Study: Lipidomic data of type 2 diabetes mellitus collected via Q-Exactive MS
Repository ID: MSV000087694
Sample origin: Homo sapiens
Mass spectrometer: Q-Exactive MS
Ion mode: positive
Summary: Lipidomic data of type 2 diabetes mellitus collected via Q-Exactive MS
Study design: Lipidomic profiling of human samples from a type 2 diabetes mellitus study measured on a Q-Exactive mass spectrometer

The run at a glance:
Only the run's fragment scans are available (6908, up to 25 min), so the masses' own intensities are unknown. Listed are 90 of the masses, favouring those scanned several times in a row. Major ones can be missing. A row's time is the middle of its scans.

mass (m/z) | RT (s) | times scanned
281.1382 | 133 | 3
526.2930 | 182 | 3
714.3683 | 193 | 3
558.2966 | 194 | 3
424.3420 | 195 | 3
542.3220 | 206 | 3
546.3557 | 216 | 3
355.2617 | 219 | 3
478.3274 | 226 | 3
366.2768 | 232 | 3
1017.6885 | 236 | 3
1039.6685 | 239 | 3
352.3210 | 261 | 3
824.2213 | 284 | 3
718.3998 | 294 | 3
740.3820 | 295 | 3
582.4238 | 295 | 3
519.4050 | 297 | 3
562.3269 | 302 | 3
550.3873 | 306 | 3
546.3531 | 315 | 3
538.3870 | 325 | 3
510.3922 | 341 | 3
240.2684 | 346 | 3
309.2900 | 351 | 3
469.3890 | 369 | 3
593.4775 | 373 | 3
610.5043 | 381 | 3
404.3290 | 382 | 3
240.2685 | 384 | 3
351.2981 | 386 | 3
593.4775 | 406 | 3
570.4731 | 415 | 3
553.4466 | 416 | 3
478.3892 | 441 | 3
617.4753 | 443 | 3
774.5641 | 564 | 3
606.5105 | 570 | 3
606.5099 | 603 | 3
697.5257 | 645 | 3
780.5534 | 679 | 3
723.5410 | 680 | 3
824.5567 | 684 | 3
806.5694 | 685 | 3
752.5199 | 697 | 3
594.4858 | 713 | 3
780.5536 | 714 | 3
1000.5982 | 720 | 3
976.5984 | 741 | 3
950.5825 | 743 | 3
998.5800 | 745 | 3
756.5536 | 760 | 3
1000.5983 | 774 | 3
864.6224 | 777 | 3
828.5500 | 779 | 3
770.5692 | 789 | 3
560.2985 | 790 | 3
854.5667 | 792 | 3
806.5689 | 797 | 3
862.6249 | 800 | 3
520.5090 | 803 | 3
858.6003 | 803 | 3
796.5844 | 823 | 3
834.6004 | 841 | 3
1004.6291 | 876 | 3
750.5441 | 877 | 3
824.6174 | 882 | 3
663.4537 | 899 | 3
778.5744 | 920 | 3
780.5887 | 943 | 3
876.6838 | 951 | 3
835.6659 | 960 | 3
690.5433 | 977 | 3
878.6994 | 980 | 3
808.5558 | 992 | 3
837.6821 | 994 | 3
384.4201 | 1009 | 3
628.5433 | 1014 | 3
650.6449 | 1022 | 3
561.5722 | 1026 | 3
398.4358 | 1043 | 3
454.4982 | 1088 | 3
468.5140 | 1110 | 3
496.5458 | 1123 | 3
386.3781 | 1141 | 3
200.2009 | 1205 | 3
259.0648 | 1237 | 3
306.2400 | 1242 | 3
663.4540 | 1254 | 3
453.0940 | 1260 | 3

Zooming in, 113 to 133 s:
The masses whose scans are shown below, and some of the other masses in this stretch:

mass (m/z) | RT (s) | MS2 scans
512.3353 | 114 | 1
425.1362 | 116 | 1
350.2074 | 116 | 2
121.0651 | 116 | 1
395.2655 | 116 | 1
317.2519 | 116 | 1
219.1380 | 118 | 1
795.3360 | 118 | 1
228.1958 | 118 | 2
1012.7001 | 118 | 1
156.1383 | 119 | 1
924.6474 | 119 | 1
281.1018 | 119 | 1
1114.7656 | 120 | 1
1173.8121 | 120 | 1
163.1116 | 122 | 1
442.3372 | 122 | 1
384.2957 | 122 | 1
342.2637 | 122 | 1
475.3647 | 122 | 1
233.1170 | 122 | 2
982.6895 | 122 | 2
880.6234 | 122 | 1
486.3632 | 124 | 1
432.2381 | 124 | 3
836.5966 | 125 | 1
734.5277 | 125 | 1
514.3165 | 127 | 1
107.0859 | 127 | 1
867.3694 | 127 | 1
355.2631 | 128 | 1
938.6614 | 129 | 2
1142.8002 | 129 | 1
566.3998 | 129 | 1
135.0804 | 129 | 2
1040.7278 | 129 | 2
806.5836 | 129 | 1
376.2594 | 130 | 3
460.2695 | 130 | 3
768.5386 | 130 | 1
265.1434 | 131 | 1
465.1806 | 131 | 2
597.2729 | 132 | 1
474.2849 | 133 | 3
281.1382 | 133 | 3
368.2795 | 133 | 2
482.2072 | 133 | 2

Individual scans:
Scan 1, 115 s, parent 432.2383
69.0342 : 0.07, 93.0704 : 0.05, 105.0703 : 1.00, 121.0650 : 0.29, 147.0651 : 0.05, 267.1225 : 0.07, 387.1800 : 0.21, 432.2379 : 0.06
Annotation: Peaks explained: 147.0651 C6H11O4+, 121.0650 C8H9O+, 105.0703 C8H9+, 93.0704 C7H9+, 69.0342 C4H5O+. Best ion formula, uncertain: C24H34NO6+.

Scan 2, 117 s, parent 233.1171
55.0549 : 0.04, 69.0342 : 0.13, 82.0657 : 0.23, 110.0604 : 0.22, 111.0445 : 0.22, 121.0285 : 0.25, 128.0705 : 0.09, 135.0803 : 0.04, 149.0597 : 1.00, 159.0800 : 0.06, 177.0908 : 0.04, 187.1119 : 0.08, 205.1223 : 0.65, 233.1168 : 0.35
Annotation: Assigned product ions: 205.1223 C13H17O2+, 149.0597 C9H9O2+, 121.0285 C7H5O2+. Composition C14H17O3+; not identified further.
Ranked candidates for C14H18O4 [M+H-H2O]+:
  15% 5-(4-ethoxyphenyl)-3-methyl-5-oxopentanoic acid, CCOc1ccc(C(=O)CC(C)CC(=O)O)cc1
  6% 6-(4-ethoxyphenyl)-6-oxohexanoic acid, CCOc1ccc(C(=O)CCCCC(=O)O)cc1
  3% 5-(3-ethoxyphenyl)-3-methyl-5-oxopentanoic acid, CCOc1cccc(C(=O)CC(C)CC(=O)O)c1
  76% something else

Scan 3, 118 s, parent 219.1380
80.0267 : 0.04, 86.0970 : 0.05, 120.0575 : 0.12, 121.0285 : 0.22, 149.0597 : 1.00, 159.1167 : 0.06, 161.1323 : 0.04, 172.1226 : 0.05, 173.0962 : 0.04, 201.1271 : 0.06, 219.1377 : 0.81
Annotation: Composition C14H19O2+; not identified further.

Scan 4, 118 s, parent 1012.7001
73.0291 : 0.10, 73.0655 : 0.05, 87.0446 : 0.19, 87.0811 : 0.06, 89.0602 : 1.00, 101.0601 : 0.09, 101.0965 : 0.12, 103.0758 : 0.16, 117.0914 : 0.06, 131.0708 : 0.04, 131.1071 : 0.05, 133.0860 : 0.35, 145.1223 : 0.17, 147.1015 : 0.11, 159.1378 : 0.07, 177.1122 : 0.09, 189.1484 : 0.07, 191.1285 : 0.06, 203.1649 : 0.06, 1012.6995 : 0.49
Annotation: Fragments with one fitting formula: 133.0860 C6H13O3+, 103.0758 C5H11O2+, 101.0965 C6H13O+, 89.0602 C4H9O2+, 87.0446 C4H7O2+.

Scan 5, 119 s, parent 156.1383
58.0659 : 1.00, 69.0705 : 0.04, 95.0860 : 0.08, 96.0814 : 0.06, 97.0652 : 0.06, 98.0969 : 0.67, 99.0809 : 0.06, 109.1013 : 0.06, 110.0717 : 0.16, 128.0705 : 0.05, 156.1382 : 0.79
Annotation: Composition C9H18NO+; not identified further.
Ranked candidates for C9H17NO [M+H]+:
  38% Triacetonamine, CC1(C)CC(=O)CC(C)(C)N1
  62% something else

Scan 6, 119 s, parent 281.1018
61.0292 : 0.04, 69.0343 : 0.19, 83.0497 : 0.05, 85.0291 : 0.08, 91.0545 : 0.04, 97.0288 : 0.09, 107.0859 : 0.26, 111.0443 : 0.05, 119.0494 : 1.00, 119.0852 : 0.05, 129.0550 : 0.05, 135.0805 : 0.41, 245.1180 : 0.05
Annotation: Composition C14H17O6+; not identified further.

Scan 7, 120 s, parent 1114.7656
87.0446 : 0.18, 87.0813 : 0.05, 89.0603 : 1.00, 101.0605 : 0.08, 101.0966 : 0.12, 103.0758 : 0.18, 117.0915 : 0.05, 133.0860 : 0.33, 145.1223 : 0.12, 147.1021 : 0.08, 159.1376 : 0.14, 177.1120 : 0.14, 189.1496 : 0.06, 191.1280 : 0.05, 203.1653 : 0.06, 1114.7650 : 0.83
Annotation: Fragments with one fitting formula: 145.1223 C8H17O2+, 133.0860 C6H13O3+, 103.0758 C5H11O2+, 89.0603 C4H9O2+, 87.0446 C4H7O2+.

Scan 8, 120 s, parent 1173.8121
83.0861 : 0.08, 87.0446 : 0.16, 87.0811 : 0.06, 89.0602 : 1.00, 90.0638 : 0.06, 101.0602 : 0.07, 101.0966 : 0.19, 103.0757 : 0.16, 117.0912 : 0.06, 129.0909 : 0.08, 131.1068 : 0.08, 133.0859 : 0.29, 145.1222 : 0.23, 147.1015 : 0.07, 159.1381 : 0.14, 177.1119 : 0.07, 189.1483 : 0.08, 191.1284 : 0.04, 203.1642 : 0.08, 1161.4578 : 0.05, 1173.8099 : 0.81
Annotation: Fragments with one fitting formula: 133.0859 C6H13O3+, 103.0757 C5H11O2+, 101.0966 C6H13O+, 89.0602 C4H9O2+, 87.0446 C4H7O2+.

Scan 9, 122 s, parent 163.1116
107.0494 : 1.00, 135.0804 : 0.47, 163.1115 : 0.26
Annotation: Fragments: 135.0804 C9H11O+, 107.0494 C7H7O+. Composition C11H15O+; not identified further.
Ranked candidates for C11H16O2 [M+H-H2O]+:
  13% 1-(4-ethoxyphenyl)propan-1-ol, CCOc1ccc(C(O)CC)cc1
  87% something else

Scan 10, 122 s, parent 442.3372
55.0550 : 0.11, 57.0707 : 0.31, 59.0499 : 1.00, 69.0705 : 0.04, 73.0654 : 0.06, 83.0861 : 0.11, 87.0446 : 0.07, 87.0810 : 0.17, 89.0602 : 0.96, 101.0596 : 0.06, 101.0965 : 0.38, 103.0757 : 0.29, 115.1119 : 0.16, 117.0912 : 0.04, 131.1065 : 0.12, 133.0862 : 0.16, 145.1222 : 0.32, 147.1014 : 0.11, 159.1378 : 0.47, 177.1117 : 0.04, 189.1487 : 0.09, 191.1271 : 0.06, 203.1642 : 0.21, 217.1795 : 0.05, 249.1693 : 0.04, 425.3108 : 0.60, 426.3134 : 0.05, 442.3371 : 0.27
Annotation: Likely formula C21H44O8 ([M+NH4]+, ion C21H48NO8+).
Ranked candidates for C21H44O8 [M+NH4]+:
  7% CCCCOCCOCCOCCOCCOCCOCCOCCOCCC (in silico)
  5% CCCCOCCOCCOCCOCCOCCOCCOCCOC(C)C
  88% something else

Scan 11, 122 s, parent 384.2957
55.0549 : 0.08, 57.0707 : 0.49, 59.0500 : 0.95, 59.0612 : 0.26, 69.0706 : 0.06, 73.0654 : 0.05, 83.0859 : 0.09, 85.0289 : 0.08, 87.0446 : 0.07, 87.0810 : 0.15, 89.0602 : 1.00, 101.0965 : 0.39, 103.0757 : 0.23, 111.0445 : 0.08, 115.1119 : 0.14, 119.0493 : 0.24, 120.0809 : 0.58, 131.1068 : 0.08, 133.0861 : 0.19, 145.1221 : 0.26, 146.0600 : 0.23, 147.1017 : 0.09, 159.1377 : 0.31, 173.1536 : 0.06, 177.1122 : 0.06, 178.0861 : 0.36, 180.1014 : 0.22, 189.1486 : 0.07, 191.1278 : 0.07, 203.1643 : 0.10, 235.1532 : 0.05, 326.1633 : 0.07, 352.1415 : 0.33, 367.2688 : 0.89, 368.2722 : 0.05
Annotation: Assigned product ions: 89.0602 C4H9O2+, 59.0500 C3H7O+. Composition C18H42NO7+; not identified further.

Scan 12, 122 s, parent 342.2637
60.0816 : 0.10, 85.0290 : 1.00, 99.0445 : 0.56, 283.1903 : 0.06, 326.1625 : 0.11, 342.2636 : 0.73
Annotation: Lipid: CAR 12:1 (C19H35NO4, [M+H]+). Double-bond position and branching are not determined.

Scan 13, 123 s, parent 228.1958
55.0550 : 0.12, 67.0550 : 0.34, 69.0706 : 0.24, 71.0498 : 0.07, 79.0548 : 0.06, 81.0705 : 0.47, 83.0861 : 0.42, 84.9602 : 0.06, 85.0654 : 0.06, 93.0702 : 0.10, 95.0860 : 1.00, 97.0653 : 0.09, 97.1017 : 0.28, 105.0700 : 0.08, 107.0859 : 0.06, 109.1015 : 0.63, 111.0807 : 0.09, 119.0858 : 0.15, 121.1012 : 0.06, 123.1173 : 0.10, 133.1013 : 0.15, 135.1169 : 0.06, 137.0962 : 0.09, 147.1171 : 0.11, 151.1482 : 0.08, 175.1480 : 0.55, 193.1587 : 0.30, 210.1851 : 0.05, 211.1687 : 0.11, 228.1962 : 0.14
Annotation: Fragment formulas: 175.1480 C13H19+, 109.1015 C8H13+, 95.0860 C7H11+. Composition C13H26NO2+; not identified further.

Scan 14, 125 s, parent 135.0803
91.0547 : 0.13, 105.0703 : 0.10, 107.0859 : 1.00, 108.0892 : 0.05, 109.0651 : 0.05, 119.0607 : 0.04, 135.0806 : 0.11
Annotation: Composition C9H11O+; not identified further.

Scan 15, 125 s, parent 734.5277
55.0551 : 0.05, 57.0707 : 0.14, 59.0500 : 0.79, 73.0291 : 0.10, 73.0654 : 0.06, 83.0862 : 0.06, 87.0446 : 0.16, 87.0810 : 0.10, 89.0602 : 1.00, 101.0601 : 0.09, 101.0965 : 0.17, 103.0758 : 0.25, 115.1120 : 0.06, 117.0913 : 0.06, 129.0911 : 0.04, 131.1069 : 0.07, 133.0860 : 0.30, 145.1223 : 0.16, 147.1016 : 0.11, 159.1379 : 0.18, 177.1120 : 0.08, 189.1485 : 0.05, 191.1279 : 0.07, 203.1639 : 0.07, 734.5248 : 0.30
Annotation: Likely formula C35H72O14 ([M+NH4]+, ion C35H76NO14+).

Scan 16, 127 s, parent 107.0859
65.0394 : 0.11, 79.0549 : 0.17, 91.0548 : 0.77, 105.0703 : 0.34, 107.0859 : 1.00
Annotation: Composition C8H11+; not identified further.
Ranked candidates for C8H12O [M+H-H2O]+:
  7% 2,5-dimethylcyclohexa-2,4-dien-1-ol, CC1=CC=C(C)C(O)C1
  6% 1,5-dimethylcyclohexa-2,4-dien-1-ol, CC1=CC=CC(C)(O)C1
  5% 1,4-dimethylcyclohexa-2,4-dien-1-ol, CC1=CCC(C)(O)C=C1
  82% something else

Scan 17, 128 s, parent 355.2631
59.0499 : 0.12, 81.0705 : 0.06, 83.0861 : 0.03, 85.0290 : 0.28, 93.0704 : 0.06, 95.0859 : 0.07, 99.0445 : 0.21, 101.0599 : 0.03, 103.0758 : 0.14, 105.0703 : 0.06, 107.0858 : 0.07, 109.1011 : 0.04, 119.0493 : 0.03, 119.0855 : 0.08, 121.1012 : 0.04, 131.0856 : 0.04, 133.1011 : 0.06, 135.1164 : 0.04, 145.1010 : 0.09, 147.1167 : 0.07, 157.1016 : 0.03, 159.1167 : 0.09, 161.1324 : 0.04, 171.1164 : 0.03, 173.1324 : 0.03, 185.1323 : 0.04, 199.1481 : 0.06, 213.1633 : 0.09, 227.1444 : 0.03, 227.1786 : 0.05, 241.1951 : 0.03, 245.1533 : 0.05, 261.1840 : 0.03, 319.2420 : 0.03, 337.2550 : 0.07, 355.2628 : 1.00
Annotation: Fragment formulas: 103.0758 C5H11O2+, 99.0445 C5H7O2+, 85.0290 C4H5O2+. Likely formula C24H38O4 ([M+H-2H2O]+, ion C24H35O2+). Likely class: Steroids and steroid derivatives.

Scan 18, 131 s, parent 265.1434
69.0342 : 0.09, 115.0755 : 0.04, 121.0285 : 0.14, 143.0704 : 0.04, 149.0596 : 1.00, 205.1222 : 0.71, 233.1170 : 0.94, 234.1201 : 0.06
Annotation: Fragments: 205.1222 C13H17O2+, 149.0596 C9H9O2+, 143.0704 C7H11O3+, 121.0285 C7H5O2+, 115.0755 C6H11O2+, 69.0342 C4H5O+. Likely formula C15H20O4 ([M+H]+, ion C15H21O4+).
Ranked candidates for C15H20O4 [M+H]+:
  44% methyl 6-(4-ethoxyphenyl)-6-oxohexanoate, CCOc1ccc(C(=O)CCCCC(=O)OC)cc1
  56% something else

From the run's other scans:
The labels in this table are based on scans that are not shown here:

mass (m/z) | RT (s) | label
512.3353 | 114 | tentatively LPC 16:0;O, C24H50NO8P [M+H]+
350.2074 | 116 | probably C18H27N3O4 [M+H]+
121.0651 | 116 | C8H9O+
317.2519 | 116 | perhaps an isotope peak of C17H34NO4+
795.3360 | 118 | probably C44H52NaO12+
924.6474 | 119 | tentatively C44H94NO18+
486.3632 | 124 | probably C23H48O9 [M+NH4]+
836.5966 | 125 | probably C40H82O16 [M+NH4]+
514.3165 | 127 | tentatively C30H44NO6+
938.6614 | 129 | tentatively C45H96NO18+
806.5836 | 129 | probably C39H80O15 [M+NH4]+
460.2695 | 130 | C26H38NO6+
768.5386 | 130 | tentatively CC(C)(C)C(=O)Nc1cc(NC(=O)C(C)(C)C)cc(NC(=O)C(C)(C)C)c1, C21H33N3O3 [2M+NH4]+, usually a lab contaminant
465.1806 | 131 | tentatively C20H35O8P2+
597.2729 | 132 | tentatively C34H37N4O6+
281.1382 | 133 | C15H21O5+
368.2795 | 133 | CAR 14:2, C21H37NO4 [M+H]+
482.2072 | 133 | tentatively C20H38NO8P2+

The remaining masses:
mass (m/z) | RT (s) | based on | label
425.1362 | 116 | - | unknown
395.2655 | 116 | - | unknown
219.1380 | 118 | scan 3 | C14H19O2+
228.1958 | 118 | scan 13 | C13H26NO2+
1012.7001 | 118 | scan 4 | unknown
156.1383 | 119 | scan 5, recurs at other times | C9H18NO+ (perhaps background, or a peak's tail)
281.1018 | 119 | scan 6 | C14H17O6+
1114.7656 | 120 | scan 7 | unknown
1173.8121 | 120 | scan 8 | unknown
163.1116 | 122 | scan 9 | C11H15O+
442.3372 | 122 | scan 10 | probably C21H44O8 [M+NH4]+
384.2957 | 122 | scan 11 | C18H42NO7+
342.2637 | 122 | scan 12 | CAR 12:1, C19H35NO4 [M+H]+
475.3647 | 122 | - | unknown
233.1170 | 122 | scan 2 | C14H17O3+
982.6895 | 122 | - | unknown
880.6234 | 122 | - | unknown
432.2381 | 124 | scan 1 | tentatively C24H34NO6+
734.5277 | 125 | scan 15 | probably C35H72O14 [M+NH4]+
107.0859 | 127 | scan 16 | C8H11+
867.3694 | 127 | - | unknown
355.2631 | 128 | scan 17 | probably C24H38O4 [M+H-2H2O]+
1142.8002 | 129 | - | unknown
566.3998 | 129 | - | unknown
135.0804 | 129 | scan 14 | C9H11O+
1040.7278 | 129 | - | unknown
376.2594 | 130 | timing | probably [M+H]+ of the molecule that gives 768.5386 (C21H33N3O3), usually a lab contaminant
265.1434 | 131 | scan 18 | probably C15H20O4 [M+H]+
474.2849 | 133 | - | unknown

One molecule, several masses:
- At 130 s, 2 masses probably come from one molecule, tentatively CC(C)(C)C(=O)Nc1cc(NC(=O)C(C)(C)C)cc(NC(=O)C(C)(C)C)c1 (C21H33N3O3), usually a lab contaminant: 768.5386 [2M+NH4]+ and 376.2594 [M+H]+.